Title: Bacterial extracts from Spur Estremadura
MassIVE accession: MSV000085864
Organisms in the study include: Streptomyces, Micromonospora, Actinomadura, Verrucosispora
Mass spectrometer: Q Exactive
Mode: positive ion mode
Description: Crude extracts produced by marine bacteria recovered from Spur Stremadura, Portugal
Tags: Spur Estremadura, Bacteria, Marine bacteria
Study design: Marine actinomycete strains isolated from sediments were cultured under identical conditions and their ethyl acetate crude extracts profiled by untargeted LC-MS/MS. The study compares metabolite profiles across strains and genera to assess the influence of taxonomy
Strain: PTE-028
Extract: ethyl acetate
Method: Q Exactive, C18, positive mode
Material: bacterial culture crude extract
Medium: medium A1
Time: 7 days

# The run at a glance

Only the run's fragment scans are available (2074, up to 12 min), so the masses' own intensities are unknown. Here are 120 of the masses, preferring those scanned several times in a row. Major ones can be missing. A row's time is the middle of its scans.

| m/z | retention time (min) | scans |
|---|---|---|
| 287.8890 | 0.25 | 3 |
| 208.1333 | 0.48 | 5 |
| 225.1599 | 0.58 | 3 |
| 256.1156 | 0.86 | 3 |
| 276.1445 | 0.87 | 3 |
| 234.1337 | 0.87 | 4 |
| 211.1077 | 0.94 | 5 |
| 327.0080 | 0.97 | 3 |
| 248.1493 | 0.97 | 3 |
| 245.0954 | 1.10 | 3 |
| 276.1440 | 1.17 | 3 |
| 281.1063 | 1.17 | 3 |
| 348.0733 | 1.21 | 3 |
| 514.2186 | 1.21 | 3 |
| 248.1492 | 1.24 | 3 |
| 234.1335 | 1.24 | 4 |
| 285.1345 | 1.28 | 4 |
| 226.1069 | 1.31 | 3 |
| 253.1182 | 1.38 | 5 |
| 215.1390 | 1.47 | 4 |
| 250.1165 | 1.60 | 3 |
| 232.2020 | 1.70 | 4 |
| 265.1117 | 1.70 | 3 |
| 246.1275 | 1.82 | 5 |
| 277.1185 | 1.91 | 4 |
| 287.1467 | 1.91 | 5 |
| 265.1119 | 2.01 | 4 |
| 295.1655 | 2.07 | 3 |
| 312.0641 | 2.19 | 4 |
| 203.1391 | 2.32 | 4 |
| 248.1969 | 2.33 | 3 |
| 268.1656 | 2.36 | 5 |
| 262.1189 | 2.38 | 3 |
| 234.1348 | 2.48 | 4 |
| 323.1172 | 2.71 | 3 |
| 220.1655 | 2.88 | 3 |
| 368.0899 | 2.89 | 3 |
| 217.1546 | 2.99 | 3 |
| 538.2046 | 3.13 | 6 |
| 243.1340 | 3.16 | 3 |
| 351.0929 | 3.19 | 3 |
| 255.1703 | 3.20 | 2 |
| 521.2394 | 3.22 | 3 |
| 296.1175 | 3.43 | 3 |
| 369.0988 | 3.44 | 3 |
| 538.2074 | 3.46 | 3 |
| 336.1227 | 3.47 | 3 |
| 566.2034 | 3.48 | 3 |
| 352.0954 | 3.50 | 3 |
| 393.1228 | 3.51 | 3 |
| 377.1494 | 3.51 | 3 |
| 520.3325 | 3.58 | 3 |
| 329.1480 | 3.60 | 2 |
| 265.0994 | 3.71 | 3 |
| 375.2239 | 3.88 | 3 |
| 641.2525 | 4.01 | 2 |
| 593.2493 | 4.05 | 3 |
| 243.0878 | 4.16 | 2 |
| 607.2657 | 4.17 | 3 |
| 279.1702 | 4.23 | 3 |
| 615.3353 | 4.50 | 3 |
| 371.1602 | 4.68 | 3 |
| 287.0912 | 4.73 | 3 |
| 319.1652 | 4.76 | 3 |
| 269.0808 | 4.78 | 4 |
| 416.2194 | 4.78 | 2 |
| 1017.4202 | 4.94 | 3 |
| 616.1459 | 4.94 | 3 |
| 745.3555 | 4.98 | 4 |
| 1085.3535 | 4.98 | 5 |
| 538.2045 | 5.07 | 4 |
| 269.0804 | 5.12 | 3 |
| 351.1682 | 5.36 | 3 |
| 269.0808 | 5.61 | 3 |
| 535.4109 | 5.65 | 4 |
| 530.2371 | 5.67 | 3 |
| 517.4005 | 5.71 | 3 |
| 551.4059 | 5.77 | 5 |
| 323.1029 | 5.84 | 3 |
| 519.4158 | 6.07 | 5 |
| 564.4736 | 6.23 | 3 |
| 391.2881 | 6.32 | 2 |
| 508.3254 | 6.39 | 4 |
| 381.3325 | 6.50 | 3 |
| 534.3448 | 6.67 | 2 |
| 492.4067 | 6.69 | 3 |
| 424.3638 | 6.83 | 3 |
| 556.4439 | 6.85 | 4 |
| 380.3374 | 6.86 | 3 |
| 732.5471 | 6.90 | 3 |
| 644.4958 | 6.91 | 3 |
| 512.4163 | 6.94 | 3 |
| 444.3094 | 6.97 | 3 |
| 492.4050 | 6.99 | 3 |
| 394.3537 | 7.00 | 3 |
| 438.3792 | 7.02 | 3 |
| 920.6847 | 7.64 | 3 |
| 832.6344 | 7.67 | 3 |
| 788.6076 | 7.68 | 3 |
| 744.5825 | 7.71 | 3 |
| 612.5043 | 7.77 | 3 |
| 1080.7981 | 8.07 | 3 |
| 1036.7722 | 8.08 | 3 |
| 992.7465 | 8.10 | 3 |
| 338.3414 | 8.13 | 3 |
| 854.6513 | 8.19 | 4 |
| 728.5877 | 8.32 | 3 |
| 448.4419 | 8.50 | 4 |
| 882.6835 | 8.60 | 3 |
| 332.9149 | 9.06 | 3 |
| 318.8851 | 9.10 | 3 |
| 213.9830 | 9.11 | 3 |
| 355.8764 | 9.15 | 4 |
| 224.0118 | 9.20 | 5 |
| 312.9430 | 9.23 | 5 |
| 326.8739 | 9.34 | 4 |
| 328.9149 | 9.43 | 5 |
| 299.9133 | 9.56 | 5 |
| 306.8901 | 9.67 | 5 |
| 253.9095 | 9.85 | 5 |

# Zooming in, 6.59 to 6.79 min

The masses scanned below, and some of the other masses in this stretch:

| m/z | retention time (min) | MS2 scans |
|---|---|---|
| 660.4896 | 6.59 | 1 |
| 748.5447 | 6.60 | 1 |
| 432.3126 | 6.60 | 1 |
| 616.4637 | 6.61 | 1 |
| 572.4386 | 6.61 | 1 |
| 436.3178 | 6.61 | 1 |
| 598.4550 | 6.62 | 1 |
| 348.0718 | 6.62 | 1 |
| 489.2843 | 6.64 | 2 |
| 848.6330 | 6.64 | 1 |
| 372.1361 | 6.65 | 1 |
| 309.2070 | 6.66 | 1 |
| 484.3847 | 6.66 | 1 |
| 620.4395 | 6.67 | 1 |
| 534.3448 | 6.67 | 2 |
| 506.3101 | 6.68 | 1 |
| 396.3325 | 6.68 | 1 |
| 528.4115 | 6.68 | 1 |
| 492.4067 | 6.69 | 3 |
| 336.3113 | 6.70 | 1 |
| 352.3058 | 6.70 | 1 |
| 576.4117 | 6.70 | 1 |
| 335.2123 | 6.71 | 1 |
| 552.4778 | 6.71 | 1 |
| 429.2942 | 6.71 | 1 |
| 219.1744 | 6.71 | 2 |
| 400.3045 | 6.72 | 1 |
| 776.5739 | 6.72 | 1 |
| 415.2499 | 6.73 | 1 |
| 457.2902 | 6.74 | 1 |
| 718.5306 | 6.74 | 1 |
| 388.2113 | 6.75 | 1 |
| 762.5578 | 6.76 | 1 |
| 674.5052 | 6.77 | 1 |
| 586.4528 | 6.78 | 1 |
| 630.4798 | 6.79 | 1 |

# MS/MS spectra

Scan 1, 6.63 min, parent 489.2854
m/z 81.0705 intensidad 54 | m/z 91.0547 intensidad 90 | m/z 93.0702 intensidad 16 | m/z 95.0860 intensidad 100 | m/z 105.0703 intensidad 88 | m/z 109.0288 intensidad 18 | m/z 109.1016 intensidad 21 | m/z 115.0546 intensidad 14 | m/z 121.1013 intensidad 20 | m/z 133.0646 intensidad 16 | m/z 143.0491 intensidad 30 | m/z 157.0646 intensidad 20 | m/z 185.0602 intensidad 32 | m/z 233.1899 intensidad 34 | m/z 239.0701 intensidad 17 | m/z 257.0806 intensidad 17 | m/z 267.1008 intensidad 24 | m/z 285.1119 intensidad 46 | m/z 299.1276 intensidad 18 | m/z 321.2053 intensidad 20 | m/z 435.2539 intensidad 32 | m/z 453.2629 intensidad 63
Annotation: Tentative composition C28H41O7+. (p = 0.78).
Fragment ions:
  81.0705 C6H9+
  91.0547 C7H7+
  93.0702 C7H9+
  95.0860 C7H11+
  105.0703 C8H9+
  109.0288 C6H5O2+
  109.1016 C8H13+
  115.0546 C9H7+
  121.1013 C9H13+
  133.0646 C9H9O+
  143.0491 C10H7O+
  157.0646 C11H9O+
  185.0602 C12H9O2+
  233.1899 C16H25O+
  239.0701 C15H11O3+
  257.0806 C15H13O4+
  267.1008 C17H15O3+
  285.1119 C17H17O4+
  299.1276 C18H19O4+
  321.2053 C19H29O4+
  435.2539 C28H35O4+ loss of 3 H2O
  453.2629 C28H37O5+ loss of 2 H2O

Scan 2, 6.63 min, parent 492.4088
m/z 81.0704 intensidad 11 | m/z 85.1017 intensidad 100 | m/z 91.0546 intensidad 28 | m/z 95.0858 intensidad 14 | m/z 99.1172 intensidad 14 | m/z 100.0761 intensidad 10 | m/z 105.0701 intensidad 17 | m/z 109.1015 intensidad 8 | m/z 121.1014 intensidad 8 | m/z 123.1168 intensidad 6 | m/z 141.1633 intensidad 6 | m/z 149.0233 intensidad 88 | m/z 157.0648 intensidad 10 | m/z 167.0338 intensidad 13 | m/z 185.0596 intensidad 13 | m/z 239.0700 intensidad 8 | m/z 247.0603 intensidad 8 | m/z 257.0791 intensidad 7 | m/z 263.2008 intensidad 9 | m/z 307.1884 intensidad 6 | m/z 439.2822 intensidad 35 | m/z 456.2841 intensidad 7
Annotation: By mass alone: 141.1633 C10H21+, 123.1168 C9H15+, 121.1014 C9H13+, 109.1015 C8H13+, 105.0701 C8H9+, 100.0761 C5H10NO+, 99.1172 C7H15+, 95.0858 C7H11+, 91.0546 C7H7+, 85.1017 C6H13+, 81.0704 C6H9+. Commonly read as 91.0546 (benzyl or tropylium), though other structures fit. No formula scored well. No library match.

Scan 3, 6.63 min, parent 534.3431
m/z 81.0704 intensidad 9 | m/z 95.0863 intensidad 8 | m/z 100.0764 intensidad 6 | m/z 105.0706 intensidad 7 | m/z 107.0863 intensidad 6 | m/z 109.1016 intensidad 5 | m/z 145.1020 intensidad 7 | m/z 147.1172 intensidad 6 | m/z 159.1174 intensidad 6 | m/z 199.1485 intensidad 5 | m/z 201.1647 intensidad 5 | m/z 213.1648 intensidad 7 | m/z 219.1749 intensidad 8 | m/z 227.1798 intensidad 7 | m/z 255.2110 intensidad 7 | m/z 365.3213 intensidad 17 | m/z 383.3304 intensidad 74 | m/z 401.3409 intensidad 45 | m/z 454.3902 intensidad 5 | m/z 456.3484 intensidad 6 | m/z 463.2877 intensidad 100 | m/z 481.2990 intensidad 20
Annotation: Ion C27H52NO7S+, likely [M+NH4]+ of C27H48O7S; structure open.

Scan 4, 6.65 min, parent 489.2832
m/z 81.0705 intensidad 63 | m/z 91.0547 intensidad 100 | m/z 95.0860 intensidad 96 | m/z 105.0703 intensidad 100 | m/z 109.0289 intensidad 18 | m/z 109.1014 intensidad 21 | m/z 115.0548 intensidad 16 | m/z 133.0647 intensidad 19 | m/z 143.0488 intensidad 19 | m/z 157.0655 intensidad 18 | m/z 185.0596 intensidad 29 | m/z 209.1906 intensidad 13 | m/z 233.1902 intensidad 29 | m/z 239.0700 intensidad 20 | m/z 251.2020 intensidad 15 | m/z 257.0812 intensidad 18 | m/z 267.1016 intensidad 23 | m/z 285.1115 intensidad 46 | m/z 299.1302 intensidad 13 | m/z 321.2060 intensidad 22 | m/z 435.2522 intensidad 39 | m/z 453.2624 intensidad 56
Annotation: Tentative composition C28H41O7+. (p = 0.78).
Fragment ions:
  81.0705 C6H9+
  91.0547 C7H7+
  95.0860 C7H11+
  105.0703 C8H9+
  109.0289 C6H5O2+
  109.1014 C8H13+
  115.0548 C9H7+
  133.0647 C9H9O+
  143.0488 C10H7O+
  157.0655 C11H9O+
  185.0596 C12H9O2+
  209.1906 C14H25O+
  233.1902 C16H25O+
  239.0700 C15H11O3+
  251.2020 C16H27O2+
  257.0812 C15H13O4+
  267.1016 C17H15O3+
  285.1115 C17H17O4+
  321.2060 C19H29O4+
  435.2522 C28H35O4+ loss of 3 H2O
  453.2624 C28H37O5+ loss of 2 H2O

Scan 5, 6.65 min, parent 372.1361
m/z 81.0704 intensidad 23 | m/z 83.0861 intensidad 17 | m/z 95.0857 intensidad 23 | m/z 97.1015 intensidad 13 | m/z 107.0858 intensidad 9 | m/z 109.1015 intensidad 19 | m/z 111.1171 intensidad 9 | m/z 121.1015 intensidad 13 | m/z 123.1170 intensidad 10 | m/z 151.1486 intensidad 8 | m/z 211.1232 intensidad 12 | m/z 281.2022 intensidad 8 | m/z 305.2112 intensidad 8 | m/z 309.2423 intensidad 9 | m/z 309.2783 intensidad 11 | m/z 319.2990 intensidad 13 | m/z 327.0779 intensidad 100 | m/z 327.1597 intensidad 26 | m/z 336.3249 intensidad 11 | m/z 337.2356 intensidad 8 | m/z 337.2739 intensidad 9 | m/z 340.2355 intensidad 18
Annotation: Mass differences fit C2H7N to 327.0779. By mass alone: 151.1486 C11H19+, 123.1170 C9H15+, 121.1015 C9H13+, 111.1171 C8H15+, 109.1015 C8H13+, 107.0858 C8H11+, 97.1015 C7H13+, 95.0857 C7H11+, 83.0861 C6H11+, 81.0704 C6H9+. Ranked ion formulas (unconfirmed): C20H23NO4P+ 0.09. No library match.

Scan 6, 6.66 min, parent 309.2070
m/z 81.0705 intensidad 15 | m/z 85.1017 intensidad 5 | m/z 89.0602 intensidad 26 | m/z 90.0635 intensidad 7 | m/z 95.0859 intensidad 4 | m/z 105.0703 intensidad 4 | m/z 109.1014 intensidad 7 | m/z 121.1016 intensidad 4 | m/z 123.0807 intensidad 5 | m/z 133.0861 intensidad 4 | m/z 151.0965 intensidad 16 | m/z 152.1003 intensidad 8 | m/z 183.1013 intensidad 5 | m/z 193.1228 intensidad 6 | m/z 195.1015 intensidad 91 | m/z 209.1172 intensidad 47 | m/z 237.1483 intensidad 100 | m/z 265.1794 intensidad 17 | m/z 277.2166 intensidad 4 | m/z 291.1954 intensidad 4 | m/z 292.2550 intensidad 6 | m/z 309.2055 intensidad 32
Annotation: Tentative composition C18H29O4+. (p = 0.59).
Fragment ions:
  81.0705 C6H9+
  85.1017 C6H13+
  95.0859 C7H11+
  105.0703 C8H9+
  109.1014 C8H13+
  123.0807 C8H11O+
  151.0965 C6H15O4+
  183.1013 C10H15O3+
  193.1228 C12H17O2+
  195.1015 C11H15O3+
  209.1172 C12H17O3+
  237.1483 C14H21O3+ loss of C4H8O
  265.1794 C16H25O3+ loss of C2H4O
  291.1954 C18H27O3+ loss of H2O
  309.2055 C18H29O4+ (precursor)

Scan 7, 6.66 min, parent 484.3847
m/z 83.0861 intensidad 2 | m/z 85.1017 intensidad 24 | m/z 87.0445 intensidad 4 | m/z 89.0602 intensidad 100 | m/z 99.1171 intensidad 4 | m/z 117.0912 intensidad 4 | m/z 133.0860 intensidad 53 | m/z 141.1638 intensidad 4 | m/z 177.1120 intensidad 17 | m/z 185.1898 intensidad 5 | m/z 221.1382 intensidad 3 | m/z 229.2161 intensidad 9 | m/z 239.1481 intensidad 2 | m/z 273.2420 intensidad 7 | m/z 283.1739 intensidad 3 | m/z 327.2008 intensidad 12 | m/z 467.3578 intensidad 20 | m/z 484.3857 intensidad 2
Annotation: [M+NH4]+ of C24H50O8; a weak lead is CCCCCCCCCCOCCOCCOCCOCCOCCOCCOCCO or something close to it. (p = 0.66). Likely class: Organooxygen compounds.
Fragment ions:
  85.1017 C6H13+
  89.0602 C4H9O2+
  133.0860 C6H13O3+
  177.1120 C8H17O4+
  185.1898 C12H25O+
  229.2161 C14H29O2+
  327.2008 C14H31O8+
  467.3578 C24H51O8+ loss of NH3
  484.3857 C24H54NO8+ (precursor)

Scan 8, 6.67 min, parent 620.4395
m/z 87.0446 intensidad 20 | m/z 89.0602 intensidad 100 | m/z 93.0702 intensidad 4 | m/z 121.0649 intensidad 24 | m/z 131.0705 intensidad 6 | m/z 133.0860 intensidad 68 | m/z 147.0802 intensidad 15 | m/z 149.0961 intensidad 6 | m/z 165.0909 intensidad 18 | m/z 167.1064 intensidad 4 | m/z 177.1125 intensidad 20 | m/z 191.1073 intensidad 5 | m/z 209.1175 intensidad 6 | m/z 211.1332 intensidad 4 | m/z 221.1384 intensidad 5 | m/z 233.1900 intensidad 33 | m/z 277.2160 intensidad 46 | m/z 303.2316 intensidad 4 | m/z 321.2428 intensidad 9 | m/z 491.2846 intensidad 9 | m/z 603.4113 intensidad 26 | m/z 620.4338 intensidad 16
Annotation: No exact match. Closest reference: Nonoxynol-9, CCCCCCCCCc1ccc(OCCOCCOCCOCCOCCOCCOCCOCCOCCO)cc1 ([M+NH4]+ 634.4525), shifted by -14.0157 (-CH2). Likely C32H58O10, observed as [M+NH4]+. Reads as one CH2 fewer (demethylated form or lower homolog). Treat the relationship as a lead only.
Fragment ions:
  87.0446 C4H7O2+
  89.0602 C4H9O2+
  93.0702 C7H9+
  121.0649 C8H9O+
  131.0705 C6H11O3+
  133.0860 C6H13O3+
  147.0802 C10H11O+
  149.0961 C10H13O+
  165.0909 C10H13O2+
  177.1125 C8H17O4+
  191.1073 C12H15O2+
  209.1175 C12H17O3+
  211.1332 C12H19O3+
  221.1384 C10H21O5+
  233.1900 C16H25O+
  277.2160 C18H29O2+
  321.2428 C20H33O3+
  491.2846 C24H43O10+
  603.4113 C32H59O10+ loss of NH3
  620.4338 C32H62NO10+ (precursor)

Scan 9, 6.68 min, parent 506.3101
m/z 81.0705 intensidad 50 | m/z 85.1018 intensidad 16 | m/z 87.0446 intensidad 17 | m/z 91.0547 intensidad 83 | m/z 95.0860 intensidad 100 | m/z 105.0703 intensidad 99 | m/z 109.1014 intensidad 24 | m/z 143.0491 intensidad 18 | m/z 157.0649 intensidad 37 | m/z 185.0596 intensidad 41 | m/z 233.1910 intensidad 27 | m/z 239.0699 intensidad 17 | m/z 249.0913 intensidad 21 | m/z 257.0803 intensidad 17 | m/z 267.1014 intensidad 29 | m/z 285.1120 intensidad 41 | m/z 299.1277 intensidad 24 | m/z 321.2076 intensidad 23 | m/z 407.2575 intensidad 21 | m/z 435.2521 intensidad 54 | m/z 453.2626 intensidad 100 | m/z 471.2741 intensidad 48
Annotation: Tentative composition C28H44NO7+. (p = 0.79).
Fragment ions:
  81.0705 C6H9+
  85.1018 C6H13+
  87.0446 C4H7O2+
  91.0547 C7H7+
  95.0860 C7H11+
  105.0703 C8H9+
  109.1014 C8H13+
  143.0491 C10H7O+
  157.0649 C11H9O+
  185.0596 C12H9O2+
  233.1910 C16H25O+
  239.0699 C15H11O3+
  249.0913 C17H13O2+
  257.0803 C15H13O4+
  267.1014 C17H15O3+
  321.2076 C19H29O4+
  407.2575 C27H35O3+
  435.2521 C28H35O4+
  453.2626 C28H37O5+ loss of 2 H2O + NH3
  471.2741 C28H39O6+ loss of H2O + NH3
Chance of each structure for C28H40O7 [M+NH4]+:
  Viscosalactone B, CC1=C(CO)C(=O)OC(C(C)C2CCC3C4CC5OC56C(O)C(O)CC(=O)C6(C)C4CCC23C)C1 (14%)
  not listed (86%)

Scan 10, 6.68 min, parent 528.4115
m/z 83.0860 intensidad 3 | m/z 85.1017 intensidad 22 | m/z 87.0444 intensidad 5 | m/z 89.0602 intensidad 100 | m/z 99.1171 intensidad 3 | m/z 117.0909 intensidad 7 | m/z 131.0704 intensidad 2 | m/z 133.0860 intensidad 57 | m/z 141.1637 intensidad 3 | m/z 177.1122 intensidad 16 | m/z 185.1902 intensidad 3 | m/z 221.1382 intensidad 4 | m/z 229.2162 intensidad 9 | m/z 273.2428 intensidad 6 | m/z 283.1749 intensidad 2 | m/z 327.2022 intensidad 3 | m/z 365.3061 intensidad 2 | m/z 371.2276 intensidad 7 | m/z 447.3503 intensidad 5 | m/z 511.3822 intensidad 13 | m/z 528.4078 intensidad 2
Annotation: Ion C26H58NO9+, likely [M+NH4]+ of C26H54O9; structure open. (p = 0.99). Likely class: Organooxygen compounds.
Fragment ions:
  85.1017 C6H13+
  87.0444 C4H7O2+
  89.0602 C4H9O2+
  117.0909 C6H13O2+
  133.0860 C6H13O3+
  177.1122 C8H17O4+
  229.2162 C14H29O2+
  273.2428 C16H33O3+
  371.2276 C16H35O9+
  511.3822 C26H55O9+ loss of NH3
  528.4078 C26H58NO9+ (precursor)
Chance of each structure for C26H54O9 [M+NH4]+:
  CCCCCCCCCCOCCOCCOCCOCCOCCOCCOCCOCCO (46%)
  CC(C)CCCCCCCOCCOCCOCCOCCOCCOCCOCCOCCO (5%)
  not listed (49%)

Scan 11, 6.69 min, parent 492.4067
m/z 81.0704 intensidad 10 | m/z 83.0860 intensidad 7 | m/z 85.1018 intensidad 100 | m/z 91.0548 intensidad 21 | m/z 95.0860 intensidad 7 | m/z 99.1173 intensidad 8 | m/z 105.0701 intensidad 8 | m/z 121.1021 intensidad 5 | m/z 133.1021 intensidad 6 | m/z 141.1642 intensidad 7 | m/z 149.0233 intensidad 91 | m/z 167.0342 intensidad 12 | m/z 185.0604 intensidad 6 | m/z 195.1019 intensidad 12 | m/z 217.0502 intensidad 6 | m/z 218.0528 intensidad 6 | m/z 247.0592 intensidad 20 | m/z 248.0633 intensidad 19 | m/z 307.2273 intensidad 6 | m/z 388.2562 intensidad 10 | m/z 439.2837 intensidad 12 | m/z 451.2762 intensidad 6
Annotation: Tentative composition C30H54NO4+. This scan alone may not settle the call. (p = 0.71).
Fragment ions:
  81.0704 C6H9+
  83.0860 C6H11+
  85.1018 C6H13+
  91.0548 C7H7+
  95.0860 C7H11+
  99.1173 C7H15+
  105.0701 C8H9+
  121.1021 C9H13+
  133.1021 C10H13+
  141.1642 C10H21+
  149.0233 C8H5O3+
  167.0342 C8H7O4+
  185.0604 C12H9O2+
  195.1019 C11H15O3+
  307.2273 C19H31O3+
Chance of each structure for C30H50O4 [M+NH4]+:
  Diundecyl phthalate, CCCCCCCCCCCOC(=O)c1ccccc1C(=O)OCCCCCCCCCCC (23%)
  bis(9-methyldecyl) benzene-1,2-dicarboxylate, CC(C)CCCCCCCCOC(=O)c1ccccc1C(=O)OCCCCCCCCC(C)C (4%)
  bis(2-methyldecyl) benzene-1,2-dicarboxylate, CCCCCCCCC(C)COC(=O)c1ccccc1C(=O)OCC(C)CCCCCCCC (3%)
  not listed (70%)

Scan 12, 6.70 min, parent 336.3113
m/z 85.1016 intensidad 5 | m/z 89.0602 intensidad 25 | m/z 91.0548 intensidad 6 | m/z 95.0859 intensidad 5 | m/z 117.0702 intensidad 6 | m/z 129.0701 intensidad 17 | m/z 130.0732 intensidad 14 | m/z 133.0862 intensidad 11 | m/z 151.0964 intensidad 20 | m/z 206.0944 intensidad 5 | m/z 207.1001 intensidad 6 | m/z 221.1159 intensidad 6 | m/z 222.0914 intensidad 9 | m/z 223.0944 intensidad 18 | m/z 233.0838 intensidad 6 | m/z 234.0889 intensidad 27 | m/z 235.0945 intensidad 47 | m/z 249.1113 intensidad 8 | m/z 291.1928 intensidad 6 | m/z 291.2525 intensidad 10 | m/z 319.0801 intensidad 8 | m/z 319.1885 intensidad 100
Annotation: Composition C18H42NO4+; not identified further. This scan alone may not settle the call. Much of the strong signal is not assigned to this ion.

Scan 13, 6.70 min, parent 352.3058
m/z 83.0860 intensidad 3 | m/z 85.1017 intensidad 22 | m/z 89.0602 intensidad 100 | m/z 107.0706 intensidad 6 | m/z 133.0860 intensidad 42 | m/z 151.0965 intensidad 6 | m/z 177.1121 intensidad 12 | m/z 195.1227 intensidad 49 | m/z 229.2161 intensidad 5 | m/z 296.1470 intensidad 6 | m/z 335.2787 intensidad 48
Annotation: Ion C18H42NO5+, likely [M+NH4]+ of C18H38O5; structure open. (p = 0.99). Likely class: Organooxygen compounds.
Fragment ions:
  85.1017 C6H13+
  107.0706 C4H11O3+
  151.0965 C6H15O4+
  195.1227 C8H19O5+
  335.2787 C18H39O5+ loss of NH3
Chance of each structure for C18H38O5 [M+NH4]+:
  2-[2-[2-(2-decoxyethoxy)ethoxy]ethoxy]ethanol, CCCCCCCCCCOCCOCCOCCOCCO (37%)
  2-[2-[2-[2-(8-methylnonoxy)ethoxy]ethoxy]ethoxy]ethanol, CC(C)CCCCCCCOCCOCCOCCOCCO (5%)
  not listed (58%)

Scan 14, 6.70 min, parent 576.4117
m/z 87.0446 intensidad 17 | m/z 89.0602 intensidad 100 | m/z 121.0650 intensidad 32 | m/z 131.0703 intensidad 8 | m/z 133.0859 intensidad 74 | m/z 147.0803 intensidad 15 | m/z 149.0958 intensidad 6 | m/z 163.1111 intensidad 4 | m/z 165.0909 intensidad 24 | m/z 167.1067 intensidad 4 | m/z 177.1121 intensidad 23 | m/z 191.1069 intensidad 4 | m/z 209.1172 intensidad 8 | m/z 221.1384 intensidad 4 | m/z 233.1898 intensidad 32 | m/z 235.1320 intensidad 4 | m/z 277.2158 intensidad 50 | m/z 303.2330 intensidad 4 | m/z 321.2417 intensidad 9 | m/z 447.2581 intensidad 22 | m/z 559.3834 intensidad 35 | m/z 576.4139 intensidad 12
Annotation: Tentatively Anapoe-X-114, CC(C)(C)CC(C)(C)c1ccc(OCCOCCOCCOCCOCCOCCOCCOCCO)cc1 (C30H54O9, [M+NH4]+). (p = 0.53).
Fragment ions:
  87.0446 C4H7O2+
  89.0602 C4H9O2+
  121.0650 C8H9O+
  131.0703 C6H11O3+
  133.0859 C6H13O3+
  147.0803 C10H11O+
  149.0958 C10H13O+
  163.1111 C11H15O+
  165.0909 C10H13O2+
  167.1067 C10H15O2+
  177.1121 C8H17O4+
  209.1172 C12H17O3+
  233.1898 C16H25O+
  277.2158 C18H29O2+
  447.2581 C22H39O9+
  559.3834 C30H55O9+ loss of NH3
  576.4139 C30H58NO9+ (precursor)
Chance of each structure for C30H54O9 [M+NH4]+:
  Anapoe-X-114, CC(C)(C)CC(C)(C)c1ccc(OCCOCCOCCOCCOCCOCCOCCOCCO)cc1 (53%)
  CCCCCCCCc1ccc(OCCOCCOCCOCCOCCOCCOCCOCCO)cc1 (11%)
  not listed (36%)

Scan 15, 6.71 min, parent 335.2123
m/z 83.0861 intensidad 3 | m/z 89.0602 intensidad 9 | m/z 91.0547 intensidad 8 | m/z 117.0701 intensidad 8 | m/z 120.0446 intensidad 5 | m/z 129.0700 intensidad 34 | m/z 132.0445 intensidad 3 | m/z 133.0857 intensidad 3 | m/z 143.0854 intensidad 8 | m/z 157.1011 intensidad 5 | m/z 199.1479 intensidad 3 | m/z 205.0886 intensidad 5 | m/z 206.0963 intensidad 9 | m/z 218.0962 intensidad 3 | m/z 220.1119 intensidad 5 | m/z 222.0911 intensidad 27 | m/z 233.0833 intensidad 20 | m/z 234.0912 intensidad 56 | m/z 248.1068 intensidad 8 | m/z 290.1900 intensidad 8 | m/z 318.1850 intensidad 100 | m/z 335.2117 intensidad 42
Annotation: Composition C22H27N2O+; not identified further. (p = 0.98).
Fragment ions:
  91.0547 C7H7+
  117.0701 C9H9+
  120.0446 C7H6NO+
  129.0700 C10H9+
  143.0854 C11H11+
  157.1011 C12H13+
  206.0963 C15H12N+
  220.1119 C16H14N+
  222.0911 C15H12NO+
  233.0833 C16H11NO+•
  234.0912 C16H12NO+
  248.1068 C17H14NO+ loss of C5H13N
  290.1900 C21H24N+ loss of CH3NO
  318.1850 C22H24NO+ loss of NH3
  335.2117 C22H27N2O+ (precursor)

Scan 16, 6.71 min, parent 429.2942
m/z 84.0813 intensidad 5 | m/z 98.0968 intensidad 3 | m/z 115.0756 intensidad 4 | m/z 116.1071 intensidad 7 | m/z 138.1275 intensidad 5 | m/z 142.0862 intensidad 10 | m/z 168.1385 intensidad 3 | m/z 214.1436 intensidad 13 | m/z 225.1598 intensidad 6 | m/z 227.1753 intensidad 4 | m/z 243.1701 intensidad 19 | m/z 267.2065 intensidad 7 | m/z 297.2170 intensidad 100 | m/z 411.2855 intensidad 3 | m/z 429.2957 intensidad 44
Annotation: Ion C22H41N2O6+, likely [M+H]+ of C22H40N2O6; structure open. (p = 0.76).
Fragment ions:
  84.0813 C5H10N+
  116.1071 C6H14NO+
  138.1275 C9H16N+
  142.0862 C7H12NO2+
  214.1436 C11H20NO3+
  225.1598 C12H21N2O2+
  227.1753 C12H23N2O2+
  243.1701 C12H23N2O3+
  267.2065 C15H27N2O2+
  297.2170 C16H29N2O3+
  429.2957 C22H41N2O6+ (precursor)

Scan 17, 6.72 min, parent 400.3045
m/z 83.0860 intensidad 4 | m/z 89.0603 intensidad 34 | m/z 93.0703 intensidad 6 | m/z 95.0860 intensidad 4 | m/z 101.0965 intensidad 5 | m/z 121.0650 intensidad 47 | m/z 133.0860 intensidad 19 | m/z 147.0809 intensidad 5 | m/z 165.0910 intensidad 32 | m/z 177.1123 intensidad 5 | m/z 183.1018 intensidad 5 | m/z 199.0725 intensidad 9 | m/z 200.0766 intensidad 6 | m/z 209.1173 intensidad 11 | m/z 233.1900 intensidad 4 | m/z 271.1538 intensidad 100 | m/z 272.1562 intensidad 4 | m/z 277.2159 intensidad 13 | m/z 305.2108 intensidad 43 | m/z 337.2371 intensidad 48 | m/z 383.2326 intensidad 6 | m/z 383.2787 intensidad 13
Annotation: [M+NH4]+ of C22H38O5; a weak lead is Triton X-45(n=4), CC(C)(C)CC(C)(C)c1ccc(OCCOCCOCCOCCO)cc1 or something close to it. (p = 0.51).
Fragment ions:
  93.0703 C7H9+
  95.0860 C7H11+
  101.0965 C6H13O+
  121.0650 C8H9O+
  147.0809 C10H11O+
  165.0910 C10H13O2+
  183.1018 C10H15O3+
  209.1173 C12H17O3+
  271.1538 C14H23O5+
  305.2108 C19H29O3+
  337.2371 C20H33O4+
  383.2787 C22H39O5+ loss of NH3
Chance of each structure for C22H38O5 [M+NH4]+:
  Triton X-45(n=4), CC(C)(C)CC(C)(C)c1ccc(OCCOCCOCCOCCO)cc1 (35%)
  not listed (65%)

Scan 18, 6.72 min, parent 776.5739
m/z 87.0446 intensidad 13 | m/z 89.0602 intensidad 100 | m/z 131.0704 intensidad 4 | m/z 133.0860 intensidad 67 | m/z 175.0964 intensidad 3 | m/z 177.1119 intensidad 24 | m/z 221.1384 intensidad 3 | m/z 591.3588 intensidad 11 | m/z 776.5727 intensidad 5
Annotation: Tentative composition C38H82NO14+. (p = 0.50). Likely class: Organooxygen compounds.
Fragment ions:
  87.0446 C4H7O2+
  89.0602 C4H9O2+
  131.0704 C6H11O3+
  133.0860 C6H13O3+
  177.1119 C8H17O4+
  591.3588 C26H55O14+
  776.5727 C38H82NO14+ (precursor)
Chance of each structure for C38H78O14 [M+NH4]+:
  CCCCCCCCCCCCOCCOCCOCCOCCOCCOCCOCCOCCOCCOCCOCCOCCOCCO (42%)
  not listed (58%)

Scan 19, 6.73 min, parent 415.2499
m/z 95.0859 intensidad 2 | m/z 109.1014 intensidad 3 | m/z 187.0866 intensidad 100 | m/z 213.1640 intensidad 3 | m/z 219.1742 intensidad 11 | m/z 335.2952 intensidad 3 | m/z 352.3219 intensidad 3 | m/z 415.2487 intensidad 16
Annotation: Tentative composition C26H31N4O+. (p = 0.51).
Fragment ions:
  187.0866 C11H11N2O+
  219.1742 C15H23O+
  415.2487 C26H31N4O+ (precursor)

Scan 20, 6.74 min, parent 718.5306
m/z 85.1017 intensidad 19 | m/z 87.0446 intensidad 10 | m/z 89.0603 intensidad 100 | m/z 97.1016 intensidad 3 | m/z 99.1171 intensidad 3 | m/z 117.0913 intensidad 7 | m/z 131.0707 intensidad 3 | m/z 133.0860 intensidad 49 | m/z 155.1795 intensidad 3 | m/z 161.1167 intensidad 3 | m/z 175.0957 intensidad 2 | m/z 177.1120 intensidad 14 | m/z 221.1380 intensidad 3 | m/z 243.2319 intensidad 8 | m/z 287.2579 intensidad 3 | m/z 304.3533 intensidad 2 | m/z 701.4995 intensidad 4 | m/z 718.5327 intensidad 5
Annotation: Ion C35H76NO13+, likely [M+NH4]+ of C35H72O13; structure open. (p = 0.97).
Fragment ions:
  85.1017 C6H13+
  87.0446 C4H7O2+
  89.0603 C4H9O2+
  117.0913 C6H13O2+
  133.0860 C6H13O3+
  177.1120 C8H17O4+
  243.2319 C15H31O2+
  718.5327 C35H76NO13+ (precursor)
Chance of each structure for C35H72O13 [M+NH4]+:
  CCCCCCCCCCCOCCOCCOCCOCCOCCOCCOCCOCCOCCOCCOCCOCCO (48%)
  not listed (52%)

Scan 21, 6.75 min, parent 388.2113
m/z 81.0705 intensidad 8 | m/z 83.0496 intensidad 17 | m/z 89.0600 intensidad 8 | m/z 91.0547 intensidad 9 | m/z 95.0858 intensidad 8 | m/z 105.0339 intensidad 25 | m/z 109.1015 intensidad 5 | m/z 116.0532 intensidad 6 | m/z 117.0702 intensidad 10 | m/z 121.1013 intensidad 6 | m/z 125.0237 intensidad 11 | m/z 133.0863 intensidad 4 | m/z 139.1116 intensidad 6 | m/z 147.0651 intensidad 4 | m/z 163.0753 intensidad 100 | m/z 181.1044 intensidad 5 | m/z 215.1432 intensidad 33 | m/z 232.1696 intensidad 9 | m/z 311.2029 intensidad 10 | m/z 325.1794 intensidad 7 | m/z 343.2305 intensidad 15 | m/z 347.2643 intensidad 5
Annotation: Tentative composition C22H30NO5+. (p = 0.82).
Fragment ions:
  81.0705 C6H9+
  83.0496 C5H7O+
  91.0547 C7H7+
  95.0858 C7H11+
  105.0339 C7H5O+
  109.1015 C8H13+
  117.0702 C9H9+
  121.1013 C9H13+
  125.0237 C6H5O3+
  139.1116 C9H15O+
  147.0651 C6H11O4+
  163.0753 C10H11O2+
  215.1432 C15H19O+
  232.1696 C15H22NO+
  325.1794 C21H25O3+ loss of CH5NO2

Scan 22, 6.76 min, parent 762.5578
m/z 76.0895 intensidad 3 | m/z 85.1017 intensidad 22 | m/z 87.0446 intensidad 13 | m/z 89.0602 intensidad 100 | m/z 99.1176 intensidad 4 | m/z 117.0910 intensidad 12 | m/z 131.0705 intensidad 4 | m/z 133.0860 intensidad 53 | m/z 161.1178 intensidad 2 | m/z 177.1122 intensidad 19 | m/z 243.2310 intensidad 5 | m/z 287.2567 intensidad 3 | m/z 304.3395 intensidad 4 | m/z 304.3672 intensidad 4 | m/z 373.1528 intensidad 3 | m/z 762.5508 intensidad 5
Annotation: Tentative composition C37H80NO14+. (p = 0.60).
Fragment ions:
  85.1017 C6H13+
  87.0446 C4H7O2+
  89.0602 C4H9O2+
  117.0910 C6H13O2+
  133.0860 C6H13O3+
  177.1122 C8H17O4+
  243.2310 C15H31O2+
  762.5508 C37H80NO14+ (precursor)
Chance of each structure for C37H76O14 [M+NH4]+:
  CCCCCCCCCCOCC(C)OCCOCCOCCOCCOCCOCCOCCOCCOCCOCCOCCOCCO (in silico) (12%)
  CCCCCCCCCCCOCCOCCOCCOCCOCCOCCOCCOCCOCCOCCOCCOCCOCCO (3%)
  not listed (85%)

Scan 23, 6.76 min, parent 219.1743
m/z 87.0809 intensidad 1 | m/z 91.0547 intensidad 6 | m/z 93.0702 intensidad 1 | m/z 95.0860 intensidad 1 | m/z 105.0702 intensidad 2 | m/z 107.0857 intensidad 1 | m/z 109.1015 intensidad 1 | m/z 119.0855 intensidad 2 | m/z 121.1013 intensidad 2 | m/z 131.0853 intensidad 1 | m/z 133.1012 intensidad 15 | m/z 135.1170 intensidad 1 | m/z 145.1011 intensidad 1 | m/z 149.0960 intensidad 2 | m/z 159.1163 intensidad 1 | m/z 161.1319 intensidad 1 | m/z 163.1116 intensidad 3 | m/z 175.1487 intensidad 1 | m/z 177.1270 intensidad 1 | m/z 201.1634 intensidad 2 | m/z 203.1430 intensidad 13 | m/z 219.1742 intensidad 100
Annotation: Tentatively 3,5-Di-tert-butyl-4-hydroxybenzyl alcohol, CC(C)(C)c1cc(CO)cc(C(C)(C)C)c1O (C15H24O2, [M+H-H2O]+). (p = 0.61). Likely class: Benzene and substituted derivatives.
Fragment ions:
  87.0809 C5H11O+
  91.0547 C7H7+
  93.0702 C7H9+
  95.0860 C7H11+
  105.0702 C8H9+
  107.0857 C8H11+
  109.1015 C8H13+
  119.0855 C9H11+
  121.1013 C9H13+ loss of C6H10O
  131.0853 C10H11+ loss of C5H12O
  133.1012 C10H13+ loss of C5H10O
  135.1170 C10H15+ loss of C5H8O
  145.1011 C11H13+ loss of C4H10O
  149.0960 C10H13O+ loss of C5H10
  159.1163 C12H15+ loss of C3H8O
  161.1319 C12H17+ loss of C3H6O
  163.1116 C11H15O+ loss of C4H8
  175.1487 C13H19+ loss of C2H4O
  177.1270 C12H17O+ loss of C3H6
  201.1634 C15H21+ loss of H2O
  203.1430 C14H19O+ loss of CH4
  219.1742 C15H23O+ (precursor)
Chance of each structure for C15H24O2 [M+H-H2O]+:
  3,5-Di-tert-butyl-4-hydroxybenzyl alcohol, CC(C)(C)c1cc(CO)cc(C(C)(C)C)c1O (61%)
  2,6-di-tert-butyl-4-methoxyphenol, COc1cc(C(C)(C)C)c(O)c(C(C)(C)C)c1 (3%)
  not listed (36%)

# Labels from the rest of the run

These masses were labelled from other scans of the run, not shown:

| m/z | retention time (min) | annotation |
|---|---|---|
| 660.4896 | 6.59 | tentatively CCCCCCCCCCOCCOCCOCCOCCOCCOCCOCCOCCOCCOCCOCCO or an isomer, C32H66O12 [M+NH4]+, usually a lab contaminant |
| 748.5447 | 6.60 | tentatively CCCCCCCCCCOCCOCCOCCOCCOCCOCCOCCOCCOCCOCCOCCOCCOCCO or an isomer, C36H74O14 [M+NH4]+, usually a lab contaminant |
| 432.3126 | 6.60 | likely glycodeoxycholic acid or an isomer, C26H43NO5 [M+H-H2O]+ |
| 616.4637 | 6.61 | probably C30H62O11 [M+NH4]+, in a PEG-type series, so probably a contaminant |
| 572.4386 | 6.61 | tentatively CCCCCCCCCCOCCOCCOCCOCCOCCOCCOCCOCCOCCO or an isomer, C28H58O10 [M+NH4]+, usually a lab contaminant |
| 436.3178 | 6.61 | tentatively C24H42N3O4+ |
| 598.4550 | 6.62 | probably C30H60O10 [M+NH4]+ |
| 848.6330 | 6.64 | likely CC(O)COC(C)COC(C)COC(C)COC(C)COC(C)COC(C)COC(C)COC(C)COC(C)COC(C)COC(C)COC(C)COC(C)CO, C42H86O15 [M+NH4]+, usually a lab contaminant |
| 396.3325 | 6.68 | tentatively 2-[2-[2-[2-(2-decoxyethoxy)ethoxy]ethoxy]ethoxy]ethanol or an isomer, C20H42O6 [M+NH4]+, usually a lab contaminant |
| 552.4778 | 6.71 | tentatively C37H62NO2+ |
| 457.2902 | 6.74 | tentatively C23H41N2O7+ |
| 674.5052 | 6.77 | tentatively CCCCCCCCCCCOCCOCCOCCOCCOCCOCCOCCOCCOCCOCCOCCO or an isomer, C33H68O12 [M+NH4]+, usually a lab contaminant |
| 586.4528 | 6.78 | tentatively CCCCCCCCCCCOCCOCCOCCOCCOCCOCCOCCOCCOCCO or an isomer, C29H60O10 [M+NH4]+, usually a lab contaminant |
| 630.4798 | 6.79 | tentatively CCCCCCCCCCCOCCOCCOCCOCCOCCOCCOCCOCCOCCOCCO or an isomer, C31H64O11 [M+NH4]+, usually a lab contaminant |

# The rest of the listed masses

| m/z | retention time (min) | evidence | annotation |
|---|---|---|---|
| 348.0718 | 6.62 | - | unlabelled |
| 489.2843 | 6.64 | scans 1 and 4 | tentatively C28H41O7+ |
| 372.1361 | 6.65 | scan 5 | unlabelled |
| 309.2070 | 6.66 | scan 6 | tentatively C18H29O4+ |
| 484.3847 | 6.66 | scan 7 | tentatively CCCCCCCCCCOCCOCCOCCOCCOCCOCCOCCO or an isomer, C24H50O8 [M+NH4]+, usually a lab contaminant |
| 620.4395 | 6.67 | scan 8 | probably C32H58O10 [M+NH4]+ |
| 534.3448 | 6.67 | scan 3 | probably C27H48O7S [M+NH4]+ |
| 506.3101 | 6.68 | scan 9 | tentatively C28H44NO7+ |
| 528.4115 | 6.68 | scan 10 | probably C26H54O9 [M+NH4]+, in a PEG-type series, so probably a contaminant |
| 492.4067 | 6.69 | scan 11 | tentatively C30H54NO4+ |
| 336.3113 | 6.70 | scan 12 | probably C18H42NO4+ (the spectrum may be mixed), in a PEG-type series, so probably a contaminant |
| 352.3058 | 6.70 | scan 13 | probably C18H38O5 [M+NH4]+ |
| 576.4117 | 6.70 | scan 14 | tentatively Anapoe-X-114, C30H54O9 [M+NH4]+, usually a lab contaminant |
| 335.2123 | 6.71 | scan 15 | C22H27N2O+ |
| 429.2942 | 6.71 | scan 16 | probably C22H40N2O6 [M+H]+ |
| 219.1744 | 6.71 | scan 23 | tentatively 3,5-Di-tert-butyl-4-hydroxybenzyl alcohol, C15H24O2 [M+H-H2O]+, usually a lab contaminant |
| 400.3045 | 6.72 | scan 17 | tentatively Triton X-45(n=4) or an isomer, C22H38O5 [M+NH4]+, usually a lab contaminant |
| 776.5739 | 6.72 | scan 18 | tentatively C38H82NO14+, in a PEG-type series, so probably a contaminant |
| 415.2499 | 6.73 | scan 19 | tentatively C26H31N4O+ |
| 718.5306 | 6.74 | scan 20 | probably C35H72O13 [M+NH4]+, in a PEG-type series, so probably a contaminant |
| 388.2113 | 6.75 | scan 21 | tentatively C22H30NO5+ |
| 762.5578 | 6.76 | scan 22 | tentatively C37H80NO14+, in a PEG-type series, so probably a contaminant |